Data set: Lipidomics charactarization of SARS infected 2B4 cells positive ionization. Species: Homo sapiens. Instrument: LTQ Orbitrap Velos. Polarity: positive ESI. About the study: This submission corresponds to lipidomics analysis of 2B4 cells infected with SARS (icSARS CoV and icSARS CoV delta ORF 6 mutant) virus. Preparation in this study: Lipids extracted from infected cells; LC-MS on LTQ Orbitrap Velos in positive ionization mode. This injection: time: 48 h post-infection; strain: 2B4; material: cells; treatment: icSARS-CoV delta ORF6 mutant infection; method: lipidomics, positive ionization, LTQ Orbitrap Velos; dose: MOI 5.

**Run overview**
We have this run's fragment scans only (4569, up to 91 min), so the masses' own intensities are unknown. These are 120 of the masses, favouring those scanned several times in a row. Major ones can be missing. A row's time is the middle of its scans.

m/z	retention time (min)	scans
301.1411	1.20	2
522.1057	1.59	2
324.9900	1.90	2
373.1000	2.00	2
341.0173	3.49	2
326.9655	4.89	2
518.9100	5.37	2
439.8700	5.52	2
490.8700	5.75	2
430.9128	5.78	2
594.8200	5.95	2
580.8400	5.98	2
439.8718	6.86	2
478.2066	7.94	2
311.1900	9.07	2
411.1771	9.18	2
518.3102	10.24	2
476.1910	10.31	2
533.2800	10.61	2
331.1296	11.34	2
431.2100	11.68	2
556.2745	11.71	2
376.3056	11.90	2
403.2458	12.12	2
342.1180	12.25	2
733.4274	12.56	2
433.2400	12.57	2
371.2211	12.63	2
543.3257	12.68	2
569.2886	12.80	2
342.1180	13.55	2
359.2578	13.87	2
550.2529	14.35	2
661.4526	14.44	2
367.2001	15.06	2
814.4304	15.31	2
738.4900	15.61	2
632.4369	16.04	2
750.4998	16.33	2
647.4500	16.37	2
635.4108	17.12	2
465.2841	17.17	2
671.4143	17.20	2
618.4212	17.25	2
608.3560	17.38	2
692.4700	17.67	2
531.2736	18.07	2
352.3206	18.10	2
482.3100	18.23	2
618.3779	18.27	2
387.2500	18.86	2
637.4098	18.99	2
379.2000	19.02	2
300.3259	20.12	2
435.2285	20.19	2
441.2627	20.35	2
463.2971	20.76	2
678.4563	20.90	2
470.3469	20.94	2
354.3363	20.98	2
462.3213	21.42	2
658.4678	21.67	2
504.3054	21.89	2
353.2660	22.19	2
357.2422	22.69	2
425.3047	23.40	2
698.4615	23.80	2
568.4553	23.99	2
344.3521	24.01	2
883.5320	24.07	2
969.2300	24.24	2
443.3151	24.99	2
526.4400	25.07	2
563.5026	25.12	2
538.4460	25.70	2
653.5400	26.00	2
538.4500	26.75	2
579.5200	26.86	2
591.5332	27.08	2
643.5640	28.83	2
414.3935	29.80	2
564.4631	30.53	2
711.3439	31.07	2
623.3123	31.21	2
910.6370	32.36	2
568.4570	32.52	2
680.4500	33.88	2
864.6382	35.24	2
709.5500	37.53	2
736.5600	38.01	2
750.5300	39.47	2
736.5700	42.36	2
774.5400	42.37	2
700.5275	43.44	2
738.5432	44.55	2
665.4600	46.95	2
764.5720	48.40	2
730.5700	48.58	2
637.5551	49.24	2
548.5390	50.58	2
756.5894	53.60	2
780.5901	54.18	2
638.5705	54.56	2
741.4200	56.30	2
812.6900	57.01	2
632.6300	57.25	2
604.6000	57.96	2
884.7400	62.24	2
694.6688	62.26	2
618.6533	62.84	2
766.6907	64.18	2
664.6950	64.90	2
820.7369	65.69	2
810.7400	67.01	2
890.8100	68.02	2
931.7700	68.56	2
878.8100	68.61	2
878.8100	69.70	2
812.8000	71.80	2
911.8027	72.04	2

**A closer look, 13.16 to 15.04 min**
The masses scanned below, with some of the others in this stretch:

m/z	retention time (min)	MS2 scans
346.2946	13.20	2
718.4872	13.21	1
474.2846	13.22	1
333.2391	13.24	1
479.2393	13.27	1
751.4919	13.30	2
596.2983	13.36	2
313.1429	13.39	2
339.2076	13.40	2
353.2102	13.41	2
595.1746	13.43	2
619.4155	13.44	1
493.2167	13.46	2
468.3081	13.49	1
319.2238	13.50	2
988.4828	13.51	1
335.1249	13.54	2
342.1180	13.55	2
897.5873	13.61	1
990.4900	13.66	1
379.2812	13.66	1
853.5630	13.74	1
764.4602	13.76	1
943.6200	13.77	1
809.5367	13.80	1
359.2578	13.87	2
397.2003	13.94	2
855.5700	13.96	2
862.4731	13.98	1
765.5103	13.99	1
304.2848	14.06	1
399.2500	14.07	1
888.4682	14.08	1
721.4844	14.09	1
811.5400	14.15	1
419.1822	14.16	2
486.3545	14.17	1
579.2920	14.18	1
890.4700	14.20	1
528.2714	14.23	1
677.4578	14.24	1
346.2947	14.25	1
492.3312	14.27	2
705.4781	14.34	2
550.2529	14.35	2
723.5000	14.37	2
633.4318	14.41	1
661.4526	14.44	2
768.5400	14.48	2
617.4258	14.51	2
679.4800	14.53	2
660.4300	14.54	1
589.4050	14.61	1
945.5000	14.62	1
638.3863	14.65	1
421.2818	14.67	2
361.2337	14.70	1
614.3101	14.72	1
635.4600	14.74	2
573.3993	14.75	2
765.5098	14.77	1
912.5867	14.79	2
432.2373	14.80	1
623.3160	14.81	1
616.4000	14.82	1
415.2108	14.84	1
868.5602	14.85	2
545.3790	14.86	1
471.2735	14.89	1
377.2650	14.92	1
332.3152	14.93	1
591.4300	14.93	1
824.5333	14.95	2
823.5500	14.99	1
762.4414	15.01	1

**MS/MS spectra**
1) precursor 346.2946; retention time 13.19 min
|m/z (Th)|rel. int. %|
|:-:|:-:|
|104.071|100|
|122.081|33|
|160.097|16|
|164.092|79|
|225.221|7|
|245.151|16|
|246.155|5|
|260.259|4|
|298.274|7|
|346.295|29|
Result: Composition C19H40NO4+; not identified further. Estimated probability 0.94.
Fragment ions:
- m/z 346.295 C19H40NO4+ precursor
- m/z 298.274 C18H36NO2+ loss of CH4O2
- m/z 260.259 C15H34NO2+ loss of C4H6O2
- m/z 225.221 C15H29O+
- m/z 164.092 C6H14NO4+
- m/z 160.097 C7H14NO3+
- m/z 122.081 C4H12NO3+
- m/z 104.071 C4H10NO2+

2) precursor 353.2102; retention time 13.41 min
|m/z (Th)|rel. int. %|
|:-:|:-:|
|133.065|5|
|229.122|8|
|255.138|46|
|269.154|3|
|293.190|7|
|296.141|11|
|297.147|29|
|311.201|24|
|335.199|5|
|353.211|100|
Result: Composition C23H29O3+; not identified further. Estimated probability 0.97.
Fragment ions:
- m/z 353.211 C23H29O3+ precursor
- m/z 335.199 C23H27O2+ loss of H2O
- m/z 311.201 C21H27O2+ loss of C2H2O
- m/z 297.147 C19H21O3+ loss of C4H8
- m/z 296.141 C19H20O3+•
- m/z 293.190 C21H25O+ loss of C2H4O2
- m/z 269.154 C18H21O2+ loss of C5H8O
- m/z 255.138 C17H19O2+ loss of C6H10O
- m/z 229.122 C15H17O2+
- m/z 133.065 C9H9O+

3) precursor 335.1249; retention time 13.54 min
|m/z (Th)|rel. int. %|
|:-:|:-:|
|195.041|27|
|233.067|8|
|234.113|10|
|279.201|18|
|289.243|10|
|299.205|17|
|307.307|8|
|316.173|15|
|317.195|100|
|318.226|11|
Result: Composition C19H20NaO4+; not identified further. Another ion of the same compound would help confirm this. Some main peaks are unassigned, so the spectrum may be mixed.

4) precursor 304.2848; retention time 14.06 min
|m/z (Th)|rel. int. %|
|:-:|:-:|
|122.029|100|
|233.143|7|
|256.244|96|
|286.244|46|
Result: Tentative composition C17H38NO3+. This scan alone may not settle the call. Some main peaks are unassigned, so the spectrum may be mixed.

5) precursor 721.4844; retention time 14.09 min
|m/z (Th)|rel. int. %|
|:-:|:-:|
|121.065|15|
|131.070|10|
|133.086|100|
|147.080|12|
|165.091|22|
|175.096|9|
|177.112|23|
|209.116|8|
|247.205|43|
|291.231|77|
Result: Likely formula C36H65NO12 ([M+NH4]+, ion C36H69N2O12+). Estimated probability 0.75.
Fragment ions:
- m/z 291.231 C19H31O2+
- m/z 247.205 C17H27O+
- m/z 177.112 C8H17O4+
- m/z 175.096 C8H15O4+
- m/z 165.091 C10H13O2+
- m/z 147.080 C10H11O+
- m/z 133.086 C6H13O3+
- m/z 131.070 C6H11O3+
- m/z 121.065 C8H9O+

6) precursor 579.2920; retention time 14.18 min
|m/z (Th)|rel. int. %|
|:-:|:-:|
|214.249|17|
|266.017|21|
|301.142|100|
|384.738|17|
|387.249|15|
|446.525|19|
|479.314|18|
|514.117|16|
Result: Tentative composition C32H44NaO8+. Estimated probability 0.81.
Fragment ions:
- m/z 387.249 C22H36NaO4+
- m/z 301.142 C16H22NaO4+

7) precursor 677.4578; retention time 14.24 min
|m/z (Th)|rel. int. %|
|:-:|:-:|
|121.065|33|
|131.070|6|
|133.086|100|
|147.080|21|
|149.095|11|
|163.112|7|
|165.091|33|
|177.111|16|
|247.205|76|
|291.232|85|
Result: Fragments with one fitting formula: 163.112 C11H15O+, 131.070 C6H11O3+, 121.065 C8H9O+. Tentative formulas, best first: C34H65N2O11+ 0.32; C37H66NaO9+ 0.14.

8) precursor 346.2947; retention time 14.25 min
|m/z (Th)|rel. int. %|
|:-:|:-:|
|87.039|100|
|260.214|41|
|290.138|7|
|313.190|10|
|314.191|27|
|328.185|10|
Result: Tentative composition C19H40NO4+. This scan alone may not settle the call. Some main peaks are unassigned, so the spectrum may be mixed.

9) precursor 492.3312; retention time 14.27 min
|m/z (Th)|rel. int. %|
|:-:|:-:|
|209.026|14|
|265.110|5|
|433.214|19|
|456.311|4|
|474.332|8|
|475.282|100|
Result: Composition C28H46NO6+; not identified further. This scan alone may not settle the call. Some main peaks are unassigned, so the spectrum may be mixed.

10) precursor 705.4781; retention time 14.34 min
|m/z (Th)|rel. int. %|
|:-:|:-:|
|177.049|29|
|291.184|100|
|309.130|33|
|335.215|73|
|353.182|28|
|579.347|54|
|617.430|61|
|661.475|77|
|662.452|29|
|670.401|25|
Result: Tentative composition C37H69O12+. This scan alone may not settle the call. Some main peaks are unassigned, so the spectrum may be mixed.

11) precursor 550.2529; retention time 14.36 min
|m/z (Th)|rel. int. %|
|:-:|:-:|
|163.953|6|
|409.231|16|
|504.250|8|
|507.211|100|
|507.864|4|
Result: Likely formula C26H42NO8P ([M+Na]+, ion C26H42NNaO8P+). Another ion of the same compound would help confirm this. Estimated probability 0.74.
Fragment ions:
- m/z 507.211 C24H37NaO8P+ loss of C2H5N
- m/z 504.250 C25H40NNaO6P+ loss of CH2O2

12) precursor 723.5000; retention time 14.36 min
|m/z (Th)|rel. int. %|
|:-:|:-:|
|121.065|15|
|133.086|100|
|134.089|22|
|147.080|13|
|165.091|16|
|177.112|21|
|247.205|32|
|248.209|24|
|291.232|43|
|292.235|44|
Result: Fragments with one fitting formula: 133.086 C6H13O3+, 121.065 C8H9O+.

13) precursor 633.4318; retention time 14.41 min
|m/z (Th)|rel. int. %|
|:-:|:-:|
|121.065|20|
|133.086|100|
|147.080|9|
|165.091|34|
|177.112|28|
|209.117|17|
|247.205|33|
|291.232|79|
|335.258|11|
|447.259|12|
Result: Tentative composition C32H61N2O10+. Estimated probability 0.57.
Structure candidates for C32H57NO10 [M+NH4]+, most likely first:
- 0.18 CCCCCCCCCc1ccc(OCCOCCOCCOCCOCCOCCOCCOCCOC(N)=O)cc1 (in silico)
- 0.82 other
Fragment ions:
- m/z 447.259 C22H39O9+
- m/z 335.258 C21H35O3+
- m/z 291.232 C19H31O2+
- m/z 247.205 C17H27O+
- m/z 209.117 C12H17O3+
- m/z 177.112 C8H17O4+
- m/z 165.091 C10H13O2+
- m/z 147.080 C10H11O+
- m/z 133.086 C6H13O3+
- m/z 121.065 C8H9O+

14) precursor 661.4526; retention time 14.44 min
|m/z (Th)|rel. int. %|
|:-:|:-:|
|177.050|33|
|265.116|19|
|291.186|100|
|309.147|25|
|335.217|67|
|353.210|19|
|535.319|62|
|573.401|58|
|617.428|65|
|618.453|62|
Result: Tentative composition C35H65O11+. This scan alone may not settle the call. Some main peaks are unassigned, so the spectrum may be mixed.

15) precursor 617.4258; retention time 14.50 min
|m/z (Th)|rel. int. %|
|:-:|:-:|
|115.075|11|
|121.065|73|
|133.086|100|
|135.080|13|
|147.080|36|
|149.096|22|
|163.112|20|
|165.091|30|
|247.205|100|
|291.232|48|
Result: Formula C33H60O10, ion [M+H]+. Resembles Nonoxynol-9 (CCCCCCCCCc1ccc(OCCOCCOCCOCCOCCOCCOCCOCCOCCO)cc1) but not peak for peak; possibly an isomer. Compound class: Benzenoids / Phenol ethers.
Fragment ions:
- m/z 291.232 C19H31O2+
- m/z 247.205 C17H27O+
- m/z 165.091 C10H13O2+
- m/z 149.096 C10H13O+
- m/z 147.080 C10H11O+
- m/z 133.086 C6H13O3+
- m/z 121.065 C8H9O+

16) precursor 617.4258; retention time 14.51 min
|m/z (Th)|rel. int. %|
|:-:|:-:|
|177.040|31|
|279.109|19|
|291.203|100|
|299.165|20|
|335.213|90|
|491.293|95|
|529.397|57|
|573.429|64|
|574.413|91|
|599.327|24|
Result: Composition C33H61O10+; not identified further. This scan alone may not settle the call. Some main peaks are unassigned, so the spectrum may be mixed.

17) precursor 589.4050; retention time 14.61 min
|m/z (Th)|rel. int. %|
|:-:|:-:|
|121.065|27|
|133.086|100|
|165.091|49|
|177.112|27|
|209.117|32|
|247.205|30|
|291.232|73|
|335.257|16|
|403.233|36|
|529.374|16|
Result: Likely formula C30H53NO9 ([M+NH4]+, ion C30H57N2O9+). Estimated probability 0.80.
Structure candidates for C30H53NO9 [M+NH4]+, most likely first:
- 0.11 CCCCCCCCCc1ccc(OCCOCCOCCOCCOCCOCCOCCOC(N)=O)cc1 (in silico)
- 0.89 other
Fragment ions:
- m/z 529.374 C29H53O8+ loss of CH4N2O
- m/z 403.233 C20H35O8+
- m/z 335.257 C21H35O3+
- m/z 291.232 C19H31O2+
- m/z 247.205 C17H27O+
- m/z 209.117 C12H17O3+
- m/z 177.112 C8H17O4+
- m/z 165.091 C10H13O2+
- m/z 133.086 C6H13O3+
- m/z 121.065 C8H9O+

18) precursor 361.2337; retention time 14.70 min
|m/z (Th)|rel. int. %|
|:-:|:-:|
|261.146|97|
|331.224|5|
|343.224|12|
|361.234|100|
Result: Tentative composition C20H34NaO4+. Another ion of the same compound would help confirm this. Estimated probability 0.63.
Fragment ions:
- m/z 361.234 C20H34NaO4+ precursor
- m/z 343.224 C20H32NaO3+ loss of H2O
- m/z 331.224 C19H32NaO3+ loss of CH2O
- m/z 261.146 C14H22NaO3+

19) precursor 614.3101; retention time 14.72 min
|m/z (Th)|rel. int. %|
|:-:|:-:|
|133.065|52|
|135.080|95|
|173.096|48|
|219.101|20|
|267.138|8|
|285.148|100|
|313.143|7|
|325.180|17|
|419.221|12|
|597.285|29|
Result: [M+NH4]+ of C37H40O7; a weak lead is CC(C)(c1ccc(OCC(O)COc2ccc(Cc3ccc(OCC4CO4)cc3)cc2)cc1)c1ccc(OCC2CO2)cc1 or something close to it. Estimated probability 0.51.
Fragment ions:
- m/z 597.285 C37H41O7+ loss of NH3
- m/z 419.221 C27H31O4+
- m/z 325.180 C21H25O3+
- m/z 313.143 C19H21O4+
- m/z 285.148 C18H21O3+
- m/z 267.138 C18H19O2+
- m/z 219.101 C13H15O3+
- m/z 173.096 C12H13O+
- m/z 135.080 C9H11O+
- m/z 133.065 C9H9O+

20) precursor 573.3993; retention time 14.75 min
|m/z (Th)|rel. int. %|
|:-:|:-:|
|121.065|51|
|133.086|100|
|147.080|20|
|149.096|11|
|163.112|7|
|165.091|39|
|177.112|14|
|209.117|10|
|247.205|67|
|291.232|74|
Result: Tentatively CCCCCCCCCc1ccc(OCCOCCOCCOCCOCCOCCOCCOCCO)cc1 (C31H56O9, [M+H]+). Estimated probability 0.54. Class: Phenol ethers.
Structure candidates for C31H56O9 [M+H]+, most likely first:
- 0.54 CCCCCCCCCc1ccc(OCCOCCOCCOCCOCCOCCOCCOCCO)cc1
- 0.03 CCCCCCC(C)(C)c1ccc(OCCOCCOCCOCCOCCOCCOCCOCCO)cc1
- 0.03 CCC(C)CCC(CC)c1ccc(OCCOCCOCCOCCOCCOCCOCCOCCO)cc1
- 0.40 other
Fragment ions:
- m/z 291.232 C19H31O2+
- m/z 247.205 C17H27O+
- m/z 209.117 C12H17O3+
- m/z 165.091 C10H13O2+
- m/z 163.112 C11H15O+
- m/z 149.096 C10H13O+
- m/z 147.080 C10H11O+
- m/z 121.065 C8H9O+

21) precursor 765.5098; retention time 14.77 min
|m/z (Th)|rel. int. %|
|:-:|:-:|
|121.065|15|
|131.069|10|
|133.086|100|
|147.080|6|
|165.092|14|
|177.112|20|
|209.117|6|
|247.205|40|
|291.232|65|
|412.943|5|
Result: Tentative composition C38H73N2O13+. Estimated probability 0.56.
Fragment ions:
- m/z 291.232 C19H31O2+
- m/z 247.205 C17H27O+
- m/z 209.117 C12H17O3+
- m/z 177.112 C8H17O4+
- m/z 165.092 C10H13O2+
- m/z 147.080 C10H11O+
- m/z 133.086 C6H13O3+
- m/z 131.069 C6H11O3+
- m/z 121.065 C8H9O+

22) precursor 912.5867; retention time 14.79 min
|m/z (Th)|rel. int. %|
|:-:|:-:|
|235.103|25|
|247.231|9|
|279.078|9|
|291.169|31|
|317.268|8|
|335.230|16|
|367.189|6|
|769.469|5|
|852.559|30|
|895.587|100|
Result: Tentative composition C45H86NO17+. This scan alone may not settle the call. Estimated probability 0.80.
Fragment ions:
- m/z 895.587 C45H85NO16+•
- m/z 367.189 C23H27O4+
- m/z 317.268 C18H37O4+

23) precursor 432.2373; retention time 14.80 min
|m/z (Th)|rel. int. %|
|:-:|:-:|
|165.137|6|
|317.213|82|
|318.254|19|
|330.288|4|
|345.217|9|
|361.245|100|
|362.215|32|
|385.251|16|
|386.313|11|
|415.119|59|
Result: Tentative composition C24H34NO6+. This scan alone may not settle the call. Some main peaks are unassigned, so the spectrum may be mixed.

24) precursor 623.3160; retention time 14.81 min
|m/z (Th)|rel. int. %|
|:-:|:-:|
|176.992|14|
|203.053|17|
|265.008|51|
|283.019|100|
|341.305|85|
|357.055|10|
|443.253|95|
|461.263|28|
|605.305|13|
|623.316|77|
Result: Probably LPI 18:0, C27H53O12P, as [M+Na]+. Estimated probability 0.74.
Fragment ions:
- m/z 623.316 C27H53NaO12P+ precursor
- m/z 605.305 C27H51NaO11P+ loss of H2O
- m/z 461.263 C21H43NaO7P+
- m/z 443.253 C21H41NaO6P+
- m/z 357.055 C9H19NaO11P+
- m/z 341.305 C21H41O3+
- m/z 283.019 C6H13NaO9P+
- m/z 265.008 C6H11NaO8P+
- m/z 203.053 C6H12NaO6+
- m/z 176.992 C3H7NaO5P+

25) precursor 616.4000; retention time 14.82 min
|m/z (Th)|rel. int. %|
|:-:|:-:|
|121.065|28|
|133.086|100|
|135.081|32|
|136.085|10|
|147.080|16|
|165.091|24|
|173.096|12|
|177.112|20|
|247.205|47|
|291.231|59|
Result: Fragments with one fitting formula: 135.081 C9H11O+, 121.065 C8H9O+.

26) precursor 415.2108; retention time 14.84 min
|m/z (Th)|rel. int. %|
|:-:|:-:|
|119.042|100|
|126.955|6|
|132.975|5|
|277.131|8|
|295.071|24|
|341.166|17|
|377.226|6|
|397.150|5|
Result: Tentative composition C24H31O6+. Another ion of the same compound would help confirm this. Some main peaks are unassigned, so the spectrum may be mixed.

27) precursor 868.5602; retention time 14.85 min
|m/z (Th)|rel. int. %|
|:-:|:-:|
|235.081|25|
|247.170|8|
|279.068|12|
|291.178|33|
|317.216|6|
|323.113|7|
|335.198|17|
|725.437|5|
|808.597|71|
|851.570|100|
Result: Composition C43H82NO16+; not identified further. This scan alone may not settle the call. Some main peaks are unassigned, so the spectrum may be mixed.

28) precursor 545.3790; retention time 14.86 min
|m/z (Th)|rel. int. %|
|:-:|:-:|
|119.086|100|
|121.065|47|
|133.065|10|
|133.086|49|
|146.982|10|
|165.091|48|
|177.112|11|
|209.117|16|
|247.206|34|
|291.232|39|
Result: Likely formula C28H49NO8 ([M+NH4]+, ion C28H53N2O8+). Estimated probability 0.89.
Structure candidates for C28H49NO8 [M+NH4]+, most likely first:
- 0.16 CCCCCCCCCc1ccc(OCCOCCOCCOCCOCCOCCOC(N)=O)cc1 (in silico)
- 0.84 other
Fragment ions:
- m/z 291.232 C19H31O2+
- m/z 247.206 C17H27O+
- m/z 209.117 C12H17O3+
- m/z 165.091 C10H13O2+
- m/z 133.065 C9H9O+
- m/z 121.065 C8H9O+
- m/z 119.086 C9H11+

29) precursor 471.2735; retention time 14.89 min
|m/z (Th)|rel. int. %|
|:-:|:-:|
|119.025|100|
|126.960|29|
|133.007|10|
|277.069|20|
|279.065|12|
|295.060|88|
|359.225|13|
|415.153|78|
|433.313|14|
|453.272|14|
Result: Tentative composition C28H39O6+. This scan alone may not settle the call. Some main peaks are unassigned, so the spectrum may be mixed.

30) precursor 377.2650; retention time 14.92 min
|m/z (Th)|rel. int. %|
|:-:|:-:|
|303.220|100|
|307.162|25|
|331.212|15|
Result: Tentative composition C21H38NaO4+. This scan alone may not settle the call. Some main peaks are unassigned, so the spectrum may be mixed.

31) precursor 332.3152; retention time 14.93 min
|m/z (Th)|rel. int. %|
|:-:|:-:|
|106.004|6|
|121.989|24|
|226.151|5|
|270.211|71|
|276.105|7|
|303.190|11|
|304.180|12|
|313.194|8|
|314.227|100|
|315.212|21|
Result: Tentative composition C19H42NO3+. Some main peaks are unassigned, so the spectrum may be mixed.

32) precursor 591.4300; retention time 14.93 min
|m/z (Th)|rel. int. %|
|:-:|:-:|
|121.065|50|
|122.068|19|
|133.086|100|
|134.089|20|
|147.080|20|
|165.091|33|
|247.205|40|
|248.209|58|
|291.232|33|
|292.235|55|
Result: Fragments with one fitting formula: 133.086 C6H13O3+, 121.065 C8H9O+.

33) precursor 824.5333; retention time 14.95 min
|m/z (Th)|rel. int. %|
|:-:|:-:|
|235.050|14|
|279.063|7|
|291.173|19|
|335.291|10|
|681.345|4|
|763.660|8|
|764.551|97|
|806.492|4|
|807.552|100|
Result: Composition C41H78NO15+; not identified further. This scan alone may not settle the call. Some main peaks are unassigned, so the spectrum may be mixed.

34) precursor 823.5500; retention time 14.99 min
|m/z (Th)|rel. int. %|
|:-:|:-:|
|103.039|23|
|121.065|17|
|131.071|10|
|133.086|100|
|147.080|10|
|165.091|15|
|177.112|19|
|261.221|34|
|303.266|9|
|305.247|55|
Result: Fragments with one fitting formula: 165.091 C10H13O2+, 133.086 C6H13O3+, 131.071 C6H11O3+, 121.065 C8H9O+, 103.039 C4H7O3+.

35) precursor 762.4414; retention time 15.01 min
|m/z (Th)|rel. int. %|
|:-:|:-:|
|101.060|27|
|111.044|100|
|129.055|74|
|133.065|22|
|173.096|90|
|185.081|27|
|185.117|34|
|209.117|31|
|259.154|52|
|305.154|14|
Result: Fragments with one fitting formula: 129.055 C6H9O3+, 111.044 C6H7O2+, 101.060 C5H9O2+.

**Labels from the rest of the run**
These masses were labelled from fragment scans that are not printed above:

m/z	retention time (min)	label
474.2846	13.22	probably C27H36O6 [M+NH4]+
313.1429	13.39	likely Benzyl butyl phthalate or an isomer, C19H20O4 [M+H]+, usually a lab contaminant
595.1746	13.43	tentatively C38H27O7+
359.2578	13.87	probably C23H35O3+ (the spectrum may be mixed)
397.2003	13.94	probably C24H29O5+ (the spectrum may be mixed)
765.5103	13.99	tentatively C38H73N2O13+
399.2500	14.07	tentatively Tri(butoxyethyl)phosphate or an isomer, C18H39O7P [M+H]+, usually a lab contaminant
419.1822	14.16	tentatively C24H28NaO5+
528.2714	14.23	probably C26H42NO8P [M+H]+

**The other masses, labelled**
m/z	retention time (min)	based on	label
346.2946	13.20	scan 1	C19H40NO4+
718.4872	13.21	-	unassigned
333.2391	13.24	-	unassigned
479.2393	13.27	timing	probably [M+Na]+ of the molecule that gives 474.2846 (C27H36O6)
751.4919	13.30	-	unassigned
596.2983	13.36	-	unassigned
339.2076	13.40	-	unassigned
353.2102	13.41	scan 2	C23H29O3+
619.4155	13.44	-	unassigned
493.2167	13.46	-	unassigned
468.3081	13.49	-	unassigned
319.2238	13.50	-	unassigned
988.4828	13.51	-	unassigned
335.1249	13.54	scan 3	probably C19H20NaO4+ (the spectrum may be mixed)
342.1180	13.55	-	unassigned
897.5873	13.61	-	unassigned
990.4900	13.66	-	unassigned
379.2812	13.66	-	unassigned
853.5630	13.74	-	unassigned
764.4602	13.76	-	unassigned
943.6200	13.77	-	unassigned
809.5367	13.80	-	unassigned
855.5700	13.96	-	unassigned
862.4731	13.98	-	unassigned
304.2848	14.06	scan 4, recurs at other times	tentatively C17H38NO3+ (the spectrum may be mixed) (perhaps background, or a peak's tail)
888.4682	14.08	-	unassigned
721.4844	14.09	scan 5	probably C36H65NO12 [M+NH4]+
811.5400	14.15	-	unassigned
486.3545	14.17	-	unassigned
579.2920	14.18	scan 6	tentatively C32H44NaO8+
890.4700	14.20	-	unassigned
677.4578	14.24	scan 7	unassigned
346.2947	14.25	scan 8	tentatively C19H40NO4+ (the spectrum may be mixed)
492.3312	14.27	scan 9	probably C28H46NO6+ (the spectrum may be mixed)
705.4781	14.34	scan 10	tentatively C37H69O12+ (the spectrum may be mixed)
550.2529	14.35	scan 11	probably C26H42NO8P [M+Na]+
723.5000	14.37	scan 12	unassigned
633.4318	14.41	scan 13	tentatively C32H61N2O10+
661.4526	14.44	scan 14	tentatively C35H65O11+ (the spectrum may be mixed)
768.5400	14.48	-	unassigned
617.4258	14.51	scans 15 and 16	tentatively Nonoxynol-9 or an isomer, C33H60O10 [M+H]+, usually a lab contaminant
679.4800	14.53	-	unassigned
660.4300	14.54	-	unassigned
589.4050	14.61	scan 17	probably C30H53NO9 [M+NH4]+
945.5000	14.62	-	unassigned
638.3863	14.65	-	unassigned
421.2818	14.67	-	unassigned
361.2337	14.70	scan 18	tentatively C20H34NaO4+
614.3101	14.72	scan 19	tentatively CC(C)(c1ccc(OCC(O)COc2ccc(Cc3ccc(OCC4CO4)cc3)cc2)cc1)c1ccc(OCC2CO2)cc1 or an isomer, C37H40O7 [M+NH4]+
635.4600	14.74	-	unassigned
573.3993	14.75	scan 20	tentatively CCCCCCCCCc1ccc(OCCOCCOCCOCCOCCOCCOCCOCCO)cc1, C31H56O9 [M+H]+, usually a lab contaminant
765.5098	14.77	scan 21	tentatively C38H73N2O13+
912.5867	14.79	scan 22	tentatively C45H86NO17+, in a PEG-type series, so probably a contaminant
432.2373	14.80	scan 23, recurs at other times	tentatively C24H34NO6+ (the spectrum may be mixed) (perhaps background, or a peak's tail)
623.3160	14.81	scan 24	likely LPI 18:0, C27H53O12P [M+Na]+
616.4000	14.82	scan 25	unassigned
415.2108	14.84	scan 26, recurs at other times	tentatively C24H31O6+ (the spectrum may be mixed) (perhaps background, or a peak's tail)
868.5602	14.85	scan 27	probably C43H82NO16+ (the spectrum may be mixed), in a PEG-type series, so probably a contaminant
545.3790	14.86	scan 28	probably C28H49NO8 [M+NH4]+
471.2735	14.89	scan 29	tentatively C28H39O6+ (the spectrum may be mixed)
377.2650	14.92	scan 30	tentatively C21H38NaO4+ (the spectrum may be mixed)
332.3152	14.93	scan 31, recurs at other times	tentatively C19H42NO3+ (the spectrum may be mixed) (perhaps background, or a peak's tail)
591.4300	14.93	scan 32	unassigned
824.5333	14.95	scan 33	probably C41H78NO15+ (the spectrum may be mixed), in a PEG-type series, so probably a contaminant
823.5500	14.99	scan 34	unassigned
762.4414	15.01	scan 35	unassigned

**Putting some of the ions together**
- At 13.22 min, 2 masses probably come from one molecule, C27H36O6: 474.2846 [M+NH4]+ and 479.2393 [M+Na]+.